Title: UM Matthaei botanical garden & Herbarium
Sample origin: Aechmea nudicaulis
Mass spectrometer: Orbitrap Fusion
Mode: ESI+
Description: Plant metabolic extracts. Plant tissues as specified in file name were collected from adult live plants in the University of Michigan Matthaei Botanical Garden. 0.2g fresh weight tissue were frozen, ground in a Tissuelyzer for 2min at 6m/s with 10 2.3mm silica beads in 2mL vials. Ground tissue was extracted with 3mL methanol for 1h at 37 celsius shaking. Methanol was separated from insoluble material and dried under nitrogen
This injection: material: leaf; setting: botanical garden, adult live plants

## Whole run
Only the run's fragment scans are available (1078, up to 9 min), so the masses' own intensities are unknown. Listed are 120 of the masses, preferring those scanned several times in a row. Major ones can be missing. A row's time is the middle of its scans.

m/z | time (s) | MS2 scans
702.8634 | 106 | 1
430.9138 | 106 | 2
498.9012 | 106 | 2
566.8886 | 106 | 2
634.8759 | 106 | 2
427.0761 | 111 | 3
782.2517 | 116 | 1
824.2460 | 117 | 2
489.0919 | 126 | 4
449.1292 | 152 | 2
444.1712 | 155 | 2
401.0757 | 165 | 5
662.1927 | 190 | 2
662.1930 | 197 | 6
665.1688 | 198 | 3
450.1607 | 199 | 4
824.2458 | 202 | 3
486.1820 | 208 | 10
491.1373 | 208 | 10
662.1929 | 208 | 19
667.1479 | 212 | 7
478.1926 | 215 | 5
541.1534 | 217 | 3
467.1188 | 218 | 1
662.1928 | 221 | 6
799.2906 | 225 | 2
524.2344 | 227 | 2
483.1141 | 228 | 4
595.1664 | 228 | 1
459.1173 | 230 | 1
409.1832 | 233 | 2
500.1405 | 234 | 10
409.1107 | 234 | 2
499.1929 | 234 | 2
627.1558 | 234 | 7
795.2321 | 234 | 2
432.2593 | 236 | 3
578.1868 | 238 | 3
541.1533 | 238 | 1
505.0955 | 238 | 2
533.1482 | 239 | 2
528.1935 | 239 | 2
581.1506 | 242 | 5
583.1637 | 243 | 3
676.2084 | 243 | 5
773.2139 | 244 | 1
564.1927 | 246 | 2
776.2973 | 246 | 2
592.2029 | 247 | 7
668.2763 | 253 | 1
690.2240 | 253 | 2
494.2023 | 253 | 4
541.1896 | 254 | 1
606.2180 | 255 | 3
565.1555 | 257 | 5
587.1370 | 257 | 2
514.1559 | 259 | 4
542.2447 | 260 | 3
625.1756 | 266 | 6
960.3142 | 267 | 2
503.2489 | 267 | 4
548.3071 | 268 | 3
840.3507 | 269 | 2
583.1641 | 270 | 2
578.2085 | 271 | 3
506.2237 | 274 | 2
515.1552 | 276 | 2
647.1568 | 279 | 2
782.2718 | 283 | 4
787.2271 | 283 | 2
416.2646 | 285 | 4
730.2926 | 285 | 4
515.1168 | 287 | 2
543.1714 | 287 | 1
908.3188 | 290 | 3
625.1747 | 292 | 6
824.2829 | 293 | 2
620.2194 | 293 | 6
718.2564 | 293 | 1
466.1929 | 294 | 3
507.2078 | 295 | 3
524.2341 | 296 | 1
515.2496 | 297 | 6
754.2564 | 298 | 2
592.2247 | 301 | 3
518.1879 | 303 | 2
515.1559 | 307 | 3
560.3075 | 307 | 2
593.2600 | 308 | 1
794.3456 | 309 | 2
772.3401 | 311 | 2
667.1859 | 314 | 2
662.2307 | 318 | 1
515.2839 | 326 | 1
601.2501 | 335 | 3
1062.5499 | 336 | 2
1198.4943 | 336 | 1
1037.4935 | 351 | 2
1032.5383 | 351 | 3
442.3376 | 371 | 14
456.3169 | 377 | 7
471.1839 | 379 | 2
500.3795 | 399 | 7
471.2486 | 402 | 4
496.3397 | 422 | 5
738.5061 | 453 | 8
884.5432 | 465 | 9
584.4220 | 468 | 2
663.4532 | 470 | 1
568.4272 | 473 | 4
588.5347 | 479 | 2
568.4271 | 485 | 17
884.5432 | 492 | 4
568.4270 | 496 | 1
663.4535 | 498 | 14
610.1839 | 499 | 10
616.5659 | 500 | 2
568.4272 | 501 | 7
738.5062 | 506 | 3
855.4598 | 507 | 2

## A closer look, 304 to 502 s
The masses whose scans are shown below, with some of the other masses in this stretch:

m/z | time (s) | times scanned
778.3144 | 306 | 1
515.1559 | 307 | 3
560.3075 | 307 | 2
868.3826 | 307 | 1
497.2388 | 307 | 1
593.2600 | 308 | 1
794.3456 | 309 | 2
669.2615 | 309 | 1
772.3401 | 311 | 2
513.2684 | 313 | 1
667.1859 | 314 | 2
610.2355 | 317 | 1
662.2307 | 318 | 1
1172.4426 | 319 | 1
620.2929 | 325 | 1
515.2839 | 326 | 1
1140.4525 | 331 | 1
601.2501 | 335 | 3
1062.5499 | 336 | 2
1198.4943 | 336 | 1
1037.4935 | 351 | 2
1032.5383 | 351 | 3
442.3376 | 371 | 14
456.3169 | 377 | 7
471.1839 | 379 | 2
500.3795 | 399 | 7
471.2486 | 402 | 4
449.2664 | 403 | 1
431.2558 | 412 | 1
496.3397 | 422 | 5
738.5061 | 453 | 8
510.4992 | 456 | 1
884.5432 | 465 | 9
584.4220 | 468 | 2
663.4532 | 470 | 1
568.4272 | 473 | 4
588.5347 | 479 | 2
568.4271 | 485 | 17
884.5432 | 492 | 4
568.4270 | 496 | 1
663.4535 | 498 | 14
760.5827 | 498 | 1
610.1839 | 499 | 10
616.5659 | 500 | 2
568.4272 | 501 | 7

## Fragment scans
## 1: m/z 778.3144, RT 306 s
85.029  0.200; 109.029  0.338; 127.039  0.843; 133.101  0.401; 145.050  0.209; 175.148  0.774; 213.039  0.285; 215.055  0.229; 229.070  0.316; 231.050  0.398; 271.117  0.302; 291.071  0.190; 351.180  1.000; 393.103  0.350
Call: Small ions: 145.050 C6H9O4+, 133.101 C10H13+, 127.039 C6H7O3+, 109.029 C6H5O2+, 85.029 C4H5O2+.

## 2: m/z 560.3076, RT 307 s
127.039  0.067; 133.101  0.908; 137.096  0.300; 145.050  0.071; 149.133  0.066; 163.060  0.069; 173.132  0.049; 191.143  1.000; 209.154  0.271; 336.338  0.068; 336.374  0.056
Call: Likely formula C27H42O11 ([M+NH4]+, ion C27H46NO11+). Estimated probability 0.98.
Peak formulas, by exact mass:
  209.154 = C13H21O2+
  191.143 = C13H19O+
  173.132 = C13H17+
  163.060 = C6H11O5+
  149.133 = C11H17+
  145.050 = C6H9O4+
  137.096 = C9H13O+
  133.101 = C10H13+
  127.039 = C6H7O3+

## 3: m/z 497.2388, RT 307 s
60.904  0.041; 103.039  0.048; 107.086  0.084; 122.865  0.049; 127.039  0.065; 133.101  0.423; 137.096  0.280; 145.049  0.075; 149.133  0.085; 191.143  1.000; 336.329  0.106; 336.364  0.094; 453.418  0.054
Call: Ion formula C25H37O10+; adduct and structure open. Estimated probability 1.00. Class: Fatty Acyls.
Peak formulas, by exact mass:
  191.143 = C13H19O+
  149.133 = C11H17+
  145.049 = C6H9O4+
  137.096 = C9H13O+
  133.101 = C10H13+
  127.039 = C6H7O3+
  107.086 = C8H11+
  103.039 = C4H7O3+

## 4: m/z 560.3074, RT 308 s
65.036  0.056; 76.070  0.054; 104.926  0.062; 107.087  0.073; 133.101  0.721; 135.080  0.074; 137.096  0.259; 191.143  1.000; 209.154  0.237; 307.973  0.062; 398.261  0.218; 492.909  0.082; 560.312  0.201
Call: Likely formula C27H42O11 ([M+NH4]+, ion C27H46NO11+). Estimated probability 0.95.
Peak formulas, by exact mass:
  560.312 = C27H46NO11+ (precursor)
  209.154 = C13H21O2+
  191.143 = C13H19O+
  137.096 = C9H13O+
  135.080 = C9H11O+
  133.101 = C10H13+
  107.087 = C8H11+

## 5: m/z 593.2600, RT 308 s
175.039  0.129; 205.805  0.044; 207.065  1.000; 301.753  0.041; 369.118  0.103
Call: Tentative composition C30H41O12+. Estimated probability 0.84.
Peak formulas, by exact mass:
  369.118 = C17H21O9+
  207.065 = C11H11O4+
  175.039 = C10H7O3+

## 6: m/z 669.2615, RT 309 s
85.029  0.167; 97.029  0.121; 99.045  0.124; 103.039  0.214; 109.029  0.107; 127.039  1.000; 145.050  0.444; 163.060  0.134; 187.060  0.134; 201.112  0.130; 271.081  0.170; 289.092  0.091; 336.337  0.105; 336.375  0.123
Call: Small ions: 145.050 C6H9O4+, 127.039 C6H7O3+, 109.029 C6H5O2+, 103.039 C4H7O3+, 99.045 C5H7O2+, 97.029 C5H5O2+, 85.029 C4H5O2+. Tentative formulas, best first: C29H49O13S2+ 0.29; C29H41N4O14+ 0.16.

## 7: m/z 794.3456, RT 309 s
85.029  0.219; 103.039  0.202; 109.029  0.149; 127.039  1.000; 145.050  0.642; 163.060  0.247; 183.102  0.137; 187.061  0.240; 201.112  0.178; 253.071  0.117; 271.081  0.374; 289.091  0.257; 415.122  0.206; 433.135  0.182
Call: Tentative composition C35H56NO19+. Another ion of the same compound would help confirm this. Estimated probability 0.62.
Peak formulas, by exact mass:
  433.135 = C18H25O12+
  289.091 = C12H17O8+
  271.081 = C12H15O7+
  253.071 = C12H13O6+
  201.112 = C10H17O4+
  187.061 = C8H11O5+
  183.102 = C10H15O3+
  163.060 = C6H11O5+
  145.050 = C6H9O4+
  127.039 = C6H7O3+
  109.029 = C6H5O2+
  103.039 = C4H7O3+
  85.029 = C4H5O2+

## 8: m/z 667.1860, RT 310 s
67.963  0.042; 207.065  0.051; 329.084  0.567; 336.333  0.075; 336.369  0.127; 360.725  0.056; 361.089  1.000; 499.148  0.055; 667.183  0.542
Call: Tentative composition C28H36NaO17+. This scan alone may not settle the call. Estimated probability 0.76.
Peak formulas, by exact mass:
  667.183 = C28H36NaO17+ (precursor)
  361.089 = C16H18NaO8+
  329.084 = C12H18NaO9+
  207.065 = C11H11O4+

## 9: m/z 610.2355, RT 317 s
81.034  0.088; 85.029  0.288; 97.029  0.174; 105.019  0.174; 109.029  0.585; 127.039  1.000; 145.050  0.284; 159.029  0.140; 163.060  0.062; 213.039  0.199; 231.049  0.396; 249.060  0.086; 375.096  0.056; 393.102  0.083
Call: Small ions: 159.029 C6H7O5+, 145.050 C6H9O4+, 127.039 C6H7O3+, 109.029 C6H5O2+, 105.019 C3H5O4+, 97.029 C5H5O2+, 85.029 C4H5O2+.

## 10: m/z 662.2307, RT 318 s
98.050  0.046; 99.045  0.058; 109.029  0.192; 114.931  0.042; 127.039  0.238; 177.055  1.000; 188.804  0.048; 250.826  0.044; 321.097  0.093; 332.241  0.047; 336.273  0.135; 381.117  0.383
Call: Likely formula C28H36O17 ([M+NH4]+, ion C28H40NO17+). Estimated probability 0.94. Class: Carboxylic acids and derivatives.
Peak formulas, by exact mass:
  381.117 = C18H21O9+
  321.097 = C16H17O7+
  177.055 = C10H9O3+
  127.039 = C6H7O3+
  109.029 = C6H5O2+
  99.045 = C5H7O2+

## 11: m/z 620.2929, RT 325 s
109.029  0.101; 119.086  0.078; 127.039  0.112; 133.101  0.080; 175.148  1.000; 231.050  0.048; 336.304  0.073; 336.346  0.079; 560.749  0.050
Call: Likely formula C28H42O14 ([M+NH4]+, ion C28H46NO14+). This scan alone may not settle the call. Estimated probability 0.85.
Peak formulas, by exact mass:
  231.050 = C9H11O7+
  175.148 = C13H19+
  133.101 = C10H13+
  127.039 = C6H7O3+
  119.086 = C9H11+
  109.029 = C6H5O2+

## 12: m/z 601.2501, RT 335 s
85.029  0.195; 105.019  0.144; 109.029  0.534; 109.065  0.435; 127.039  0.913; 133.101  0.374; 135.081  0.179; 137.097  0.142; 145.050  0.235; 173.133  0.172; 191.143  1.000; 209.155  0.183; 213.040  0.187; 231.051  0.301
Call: Ion formula C28H41O14+; adduct and structure open. Estimated probability 0.97.
Peak formulas, by exact mass:
  231.051 = C9H11O7+
  213.040 = C9H9O6+
  209.155 = C13H21O2+
  191.143 = C13H19O+
  173.133 = C13H17+
  145.050 = C6H9O4+
  137.097 = C9H13O+
  135.081 = C9H11O+
  133.101 = C10H13+
  127.039 = C6H7O3+
  109.065 = C7H9O+
  109.029 = C6H5O2+
  105.019 = C3H5O4+
  85.029 = C4H5O2+

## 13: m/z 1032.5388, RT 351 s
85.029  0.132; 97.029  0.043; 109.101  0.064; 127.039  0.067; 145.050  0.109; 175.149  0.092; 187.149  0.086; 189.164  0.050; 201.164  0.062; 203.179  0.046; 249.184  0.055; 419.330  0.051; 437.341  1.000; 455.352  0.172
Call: Likely formula C50H78O21 ([M+NH4]+, ion C50H82NO21+). Estimated probability 0.91. Class: Prenol lipids.
Peak formulas, by exact mass:
  455.352 = C30H47O3+
  437.341 = C30H45O2+
  419.330 = C30H43O+
  249.184 = C16H25O2+
  203.179 = C15H23+
  201.164 = C15H21+
  189.164 = C14H21+
  187.149 = C14H19+
  175.149 = C13H19+
  145.050 = C6H9O4+
  127.039 = C6H7O3+
  109.101 = C8H13+
  97.029 = C5H5O2+
  85.029 = C4H5O2+

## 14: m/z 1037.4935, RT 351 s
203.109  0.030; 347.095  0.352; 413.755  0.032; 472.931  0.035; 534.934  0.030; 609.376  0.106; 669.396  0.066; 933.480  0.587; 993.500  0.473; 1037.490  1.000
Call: Appears at about the same time as scan 13, and together they fit one molecule, C50H78O21, as [M+NH4]+ there and [M+Na]+ here. The ion is then C50H78NaO21+.
Peak formulas, by exact mass:
  1037.490 = C50H78NaO21+ (precursor)
  933.480 = C47H74NaO17+
  609.376 = C35H54NaO7+
  347.095 = C12H20NaO10+

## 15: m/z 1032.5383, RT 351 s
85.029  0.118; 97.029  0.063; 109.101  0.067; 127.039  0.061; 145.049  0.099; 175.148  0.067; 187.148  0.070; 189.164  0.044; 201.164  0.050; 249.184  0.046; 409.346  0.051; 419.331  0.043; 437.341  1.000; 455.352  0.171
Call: Likely formula C50H78O21 ([M+NH4]+, ion C50H82NO21+). Estimated probability 0.91. Class: Prenol lipids.
Peak formulas, by exact mass:
  455.352 = C30H47O3+
  437.341 = C30H45O2+
  419.331 = C30H43O+
  409.346 = C29H45O+
  249.184 = C16H25O2+
  201.164 = C15H21+
  189.164 = C14H21+
  187.148 = C14H19+
  175.148 = C13H19+
  145.049 = C6H9O4+
  127.039 = C6H7O3+
  109.101 = C8H13+
  97.029 = C5H5O2+
  85.029 = C4H5O2+

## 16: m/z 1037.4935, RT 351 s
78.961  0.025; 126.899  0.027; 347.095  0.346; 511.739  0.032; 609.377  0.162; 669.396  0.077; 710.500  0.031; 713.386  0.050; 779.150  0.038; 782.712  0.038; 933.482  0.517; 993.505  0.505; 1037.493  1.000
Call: Elutes with scan 13, and together they fit one molecule, C50H78O21, as [M+NH4]+ there and [M+Na]+ here. So this ion is probably C50H78NaO21+.
Peak formulas, by exact mass:
  1037.493 = C50H78NaO21+ (precursor)
  993.505 = C49H78NaO19+ loss of CO2
  933.482 = C47H74NaO17+
  713.386 = C38H58NaO11+
  609.377 = C35H54NaO7+
  347.095 = C12H20NaO10+

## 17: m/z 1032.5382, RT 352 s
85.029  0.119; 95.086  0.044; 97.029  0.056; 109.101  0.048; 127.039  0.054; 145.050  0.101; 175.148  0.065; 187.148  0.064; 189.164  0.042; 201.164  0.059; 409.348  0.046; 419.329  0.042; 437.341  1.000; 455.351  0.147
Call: Likely formula C50H78O21 ([M+NH4]+, ion C50H82NO21+). Estimated probability 0.92. Class: Prenol lipids.
Peak formulas, by exact mass:
  455.351 = C30H47O3+
  437.341 = C30H45O2+
  409.348 = C29H45O+
  201.164 = C15H21+
  189.164 = C14H21+
  187.148 = C14H19+
  175.148 = C13H19+
  145.050 = C6H9O4+
  127.039 = C6H7O3+
  109.101 = C8H13+
  97.029 = C5H5O2+
  95.086 = C7H11+
  85.029 = C4H5O2+

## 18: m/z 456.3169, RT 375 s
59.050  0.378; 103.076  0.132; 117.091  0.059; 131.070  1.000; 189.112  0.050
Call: Likely formula C21H42O9 ([M+NH4]+, ion C21H46NO9+). Estimated probability 0.99. Class: Organooxygen compounds.
Peak formulas, by exact mass:
  189.112 = C9H17O4+
  131.070 = C6H11O3+
  117.091 = C6H13O2+
  103.076 = C5H11O2+
  59.050 = C3H7O+
Structure candidates for C21H42O9 [M+NH4]+, most likely first:
  CC(O)COC(C)COC(C)COC(C)COC(C)COC(C)COC(C)C(=O)O (in silico), p=15%
  CC(O)COC(C)COC(C)COC(C)COC(C)COC(C)COCCC(=O)O, p=5%
  other, p=80%

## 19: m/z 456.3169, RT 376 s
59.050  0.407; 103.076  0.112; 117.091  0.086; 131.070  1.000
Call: Likely formula C21H42O9 ([M+NH4]+, ion C21H46NO9+). Estimated probability 0.99. Class: Organooxygen compounds.
Peak formulas, by exact mass:
  131.070 = C6H11O3+
  117.091 = C6H13O2+
  103.076 = C5H11O2+
  59.050 = C3H7O+
Structure candidates for C21H42O9 [M+NH4]+, most likely first:
  CC(O)COC(C)COC(C)COC(C)COC(C)COC(C)COC(C)C(=O)O (in silico), p=15%
  CC(O)COC(C)COC(C)COC(C)COC(C)COC(C)COCCC(=O)O, p=5%
  other, p=80%

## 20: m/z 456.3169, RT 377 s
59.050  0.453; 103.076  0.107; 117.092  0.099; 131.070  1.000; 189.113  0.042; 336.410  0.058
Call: Likely formula C21H42O9 ([M+NH4]+, ion C21H46NO9+). Estimated probability 0.99. Class: Organooxygen compounds.
Peak formulas, by exact mass:
  189.113 = C9H17O4+
  131.070 = C6H11O3+
  117.092 = C6H13O2+
  103.076 = C5H11O2+
  59.050 = C3H7O+
Structure candidates for C21H42O9 [M+NH4]+, most likely first:
  CC(O)COC(C)COC(C)COC(C)COC(C)COC(C)COC(C)C(=O)O (in silico), p=15%
  CC(O)COC(C)COC(C)COC(C)COC(C)COC(C)COCCC(=O)O, p=5%
  other, p=80%

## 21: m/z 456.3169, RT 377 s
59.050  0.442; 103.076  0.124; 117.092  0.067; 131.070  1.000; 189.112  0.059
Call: Likely formula C21H42O9 ([M+NH4]+, ion C21H46NO9+). Estimated probability 0.99. Class: Organooxygen compounds.
Peak formulas, by exact mass:
  189.112 = C9H17O4+
  131.070 = C6H11O3+
  117.092 = C6H13O2+
  103.076 = C5H11O2+
  59.050 = C3H7O+
Structure candidates for C21H42O9 [M+NH4]+, most likely first:
  CC(O)COC(C)COC(C)COC(C)COC(C)COC(C)COC(C)C(=O)O (in silico), p=15%
  CC(O)COC(C)COC(C)COC(C)COC(C)COC(C)COCCC(=O)O, p=5%
  other, p=80%

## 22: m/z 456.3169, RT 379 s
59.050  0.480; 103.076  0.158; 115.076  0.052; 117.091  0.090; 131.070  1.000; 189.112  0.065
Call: Likely formula C21H42O9 ([M+NH4]+, ion C21H46NO9+). Estimated probability 0.99. Class: Organooxygen compounds.
Peak formulas, by exact mass:
  189.112 = C9H17O4+
  131.070 = C6H11O3+
  117.091 = C6H13O2+
  115.076 = C6H11O2+
  103.076 = C5H11O2+
  59.050 = C3H7O+
Structure candidates for C21H42O9 [M+NH4]+, most likely first:
  CC(O)COC(C)COC(C)COC(C)COC(C)COC(C)COC(C)C(=O)O (in silico), p=15%
  CC(O)COC(C)COC(C)COC(C)COC(C)COC(C)COCCC(=O)O, p=5%
  other, p=80%

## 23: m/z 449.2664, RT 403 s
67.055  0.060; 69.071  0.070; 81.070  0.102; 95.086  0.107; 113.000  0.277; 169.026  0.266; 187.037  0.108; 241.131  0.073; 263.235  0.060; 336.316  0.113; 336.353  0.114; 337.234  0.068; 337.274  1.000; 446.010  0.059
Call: Likely formula C22H41O7P ([M+H]+, ion C22H42O7P+). Estimated probability 0.83.
Peak formulas, by exact mass:
  337.274 = C21H37O3+
  187.037 = C4H12O6P+
  169.026 = C4H10O5P+
  113.000 = CH6O4P+
  95.086 = C7H11+
  81.070 = C6H9+
  69.071 = C5H9+
  67.055 = C5H7+
Structure candidates for C22H41O7P [M+H]+, most likely first:
  CCCCCC=CCC=CCCCCCCCC(=O)OCC(O)COP(=O)(O)OC, p=46%
  CCCCCC=CCC=CCCCCCCCC(=O)OC(CO)COP(=O)(O)OC (in silico), p=6%
  other, p=48%

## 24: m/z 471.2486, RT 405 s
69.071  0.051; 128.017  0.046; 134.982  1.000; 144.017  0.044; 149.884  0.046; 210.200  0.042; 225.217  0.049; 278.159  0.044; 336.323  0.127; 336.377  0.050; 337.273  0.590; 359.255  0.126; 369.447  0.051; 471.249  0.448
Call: Comes out with scan 23, and together they fit one molecule, C22H41O7P, as [M+H]+ there and [M+Na]+ here. The ion is then C22H41NaO7P+.
Peak formulas, by exact mass:
  471.249 = C22H41NaO7P+ (precursor)
  359.255 = C21H36NaO3+
  337.273 = C21H37O3+
  134.982 = CH5NaO4P+
  69.071 = C5H9+
Structure candidates for C22H41O7P [M+Na]+, most likely first:
  CCCCCC=CCC=CCCCCCCCC(=O)OCC(O)COP(=O)(O)OC, p=48%
  CCCCCC=CCC=CCCCCCCCC(=O)OC(CO)COP(=O)(O)OC (in silico), p=6%
  other, p=46%

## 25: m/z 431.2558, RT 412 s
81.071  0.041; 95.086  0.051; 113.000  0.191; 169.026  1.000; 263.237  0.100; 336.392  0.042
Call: Tentative formulas, best first: C22H40O6P+ 0.61; C27H36NaO3+ 0.09. If right, neutral C22H39O6P, [M+H]+. Under C22H40O6P+: peaks explained: 263.237 C18H31O+, 169.026 C4H10O5P+, 113.000 CH6O4P+, 95.086 C7H11+, 81.071 C6H9+.

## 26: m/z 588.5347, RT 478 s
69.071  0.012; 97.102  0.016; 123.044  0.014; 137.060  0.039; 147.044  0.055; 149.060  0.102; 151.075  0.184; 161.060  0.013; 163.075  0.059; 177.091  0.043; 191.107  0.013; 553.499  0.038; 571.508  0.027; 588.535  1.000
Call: Tentative composition C38H70NO3+. Estimated probability 0.70.
Peak formulas, by exact mass:
  588.535 = C38H70NO3+ (precursor)
  571.508 = C38H67O3+ loss of NH3
  553.499 = C38H65O2+ loss of H2O + NH3
  191.107 = C12H15O2+
  177.091 = C11H13O2+
  163.075 = C10H11O2+
  161.060 = C10H9O2+
  151.075 = C9H11O2+
  149.060 = C9H9O2+
  147.044 = C9H7O2+
  137.060 = C8H9O2+
  123.044 = C7H7O2+
  97.102 = C7H13+
  69.071 = C5H9+

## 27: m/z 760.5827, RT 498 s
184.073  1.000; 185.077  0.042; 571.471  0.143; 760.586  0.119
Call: Level 3: PC 34:1 | C42H82NO8P | [M+H]+. Only the total of carbons and double bonds is known.
Peak formulas, by exact mass:
  760.586 = C42H83NO8P+ (precursor)
  184.073 = C5H15NO4P+

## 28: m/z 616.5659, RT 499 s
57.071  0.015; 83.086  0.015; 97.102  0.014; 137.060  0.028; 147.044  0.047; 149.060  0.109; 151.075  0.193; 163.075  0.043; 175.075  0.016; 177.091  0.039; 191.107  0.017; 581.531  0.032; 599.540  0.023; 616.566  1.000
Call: Precursor loses NH3 to 599.540. Small ions: 137.060 C8H9O2+, 97.102 C7H13+, 83.086 C6H11+.

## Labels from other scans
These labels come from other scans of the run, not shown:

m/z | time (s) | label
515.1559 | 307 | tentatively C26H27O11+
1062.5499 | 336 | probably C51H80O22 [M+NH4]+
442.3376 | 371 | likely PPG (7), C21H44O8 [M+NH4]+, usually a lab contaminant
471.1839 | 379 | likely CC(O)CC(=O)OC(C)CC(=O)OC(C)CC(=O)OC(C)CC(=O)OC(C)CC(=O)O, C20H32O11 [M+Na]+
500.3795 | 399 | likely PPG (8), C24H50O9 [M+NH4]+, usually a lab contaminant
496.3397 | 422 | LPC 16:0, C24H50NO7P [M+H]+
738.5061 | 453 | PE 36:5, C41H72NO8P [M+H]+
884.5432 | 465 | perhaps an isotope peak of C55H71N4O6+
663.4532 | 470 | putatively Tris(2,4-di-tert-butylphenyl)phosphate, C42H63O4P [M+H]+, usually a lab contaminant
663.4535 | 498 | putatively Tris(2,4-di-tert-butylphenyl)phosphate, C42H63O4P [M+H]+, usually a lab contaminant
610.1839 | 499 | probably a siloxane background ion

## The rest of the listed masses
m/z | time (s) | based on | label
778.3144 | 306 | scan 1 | unassigned
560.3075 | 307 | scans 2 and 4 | probably C27H42O11 [M+NH4]+
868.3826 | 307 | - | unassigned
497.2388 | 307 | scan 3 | C25H37O10+
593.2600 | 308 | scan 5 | tentatively C30H41O12+
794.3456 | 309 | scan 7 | tentatively C35H56NO19+
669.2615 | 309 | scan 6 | unassigned
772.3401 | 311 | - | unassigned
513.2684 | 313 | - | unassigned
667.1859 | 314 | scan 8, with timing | probably [M+Na]+ of the molecule that gives 662.2307 (C28H36O17)
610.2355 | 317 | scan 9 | unassigned
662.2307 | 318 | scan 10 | probably C28H36O17 [M+NH4]+
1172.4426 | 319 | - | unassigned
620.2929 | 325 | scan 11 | probably C28H42O14 [M+NH4]+
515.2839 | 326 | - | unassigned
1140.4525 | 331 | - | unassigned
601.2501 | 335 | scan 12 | C28H41O14+
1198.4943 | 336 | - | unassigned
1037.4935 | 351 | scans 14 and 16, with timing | probably [M+Na]+ of the molecule that gives 1032.5383 (C50H78O21)
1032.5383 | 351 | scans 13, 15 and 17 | probably C50H78O21 [M+NH4]+
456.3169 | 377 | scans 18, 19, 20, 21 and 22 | probably C21H42O9 [M+NH4]+
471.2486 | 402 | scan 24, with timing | probably [M+Na]+ of the molecule that gives 449.2664 (C22H41O7P)
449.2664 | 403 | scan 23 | probably C22H41O7P [M+H]+
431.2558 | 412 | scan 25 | unassigned
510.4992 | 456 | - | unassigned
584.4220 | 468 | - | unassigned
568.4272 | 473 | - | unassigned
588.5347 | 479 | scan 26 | tentatively C38H70NO3+
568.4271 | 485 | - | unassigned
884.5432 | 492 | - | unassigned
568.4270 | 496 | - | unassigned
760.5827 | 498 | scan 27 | PC 34:1, C42H82NO8P [M+H]+
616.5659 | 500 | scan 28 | unassigned
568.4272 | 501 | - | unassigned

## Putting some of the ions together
- At 318 s, 2 masses probably come from one molecule, C28H36O17: 662.2307 [M+NH4]+ and 667.1859 [M+Na]+.
- At 351 s, 2 masses probably come from one molecule, C50H78O21: 1032.5383 [M+NH4]+ and 1037.4935 [M+Na]+.
- At 403 s, 2 masses probably come from one molecule, C22H41O7P: 449.2664 [M+H]+ and 471.2486 [M+Na]+.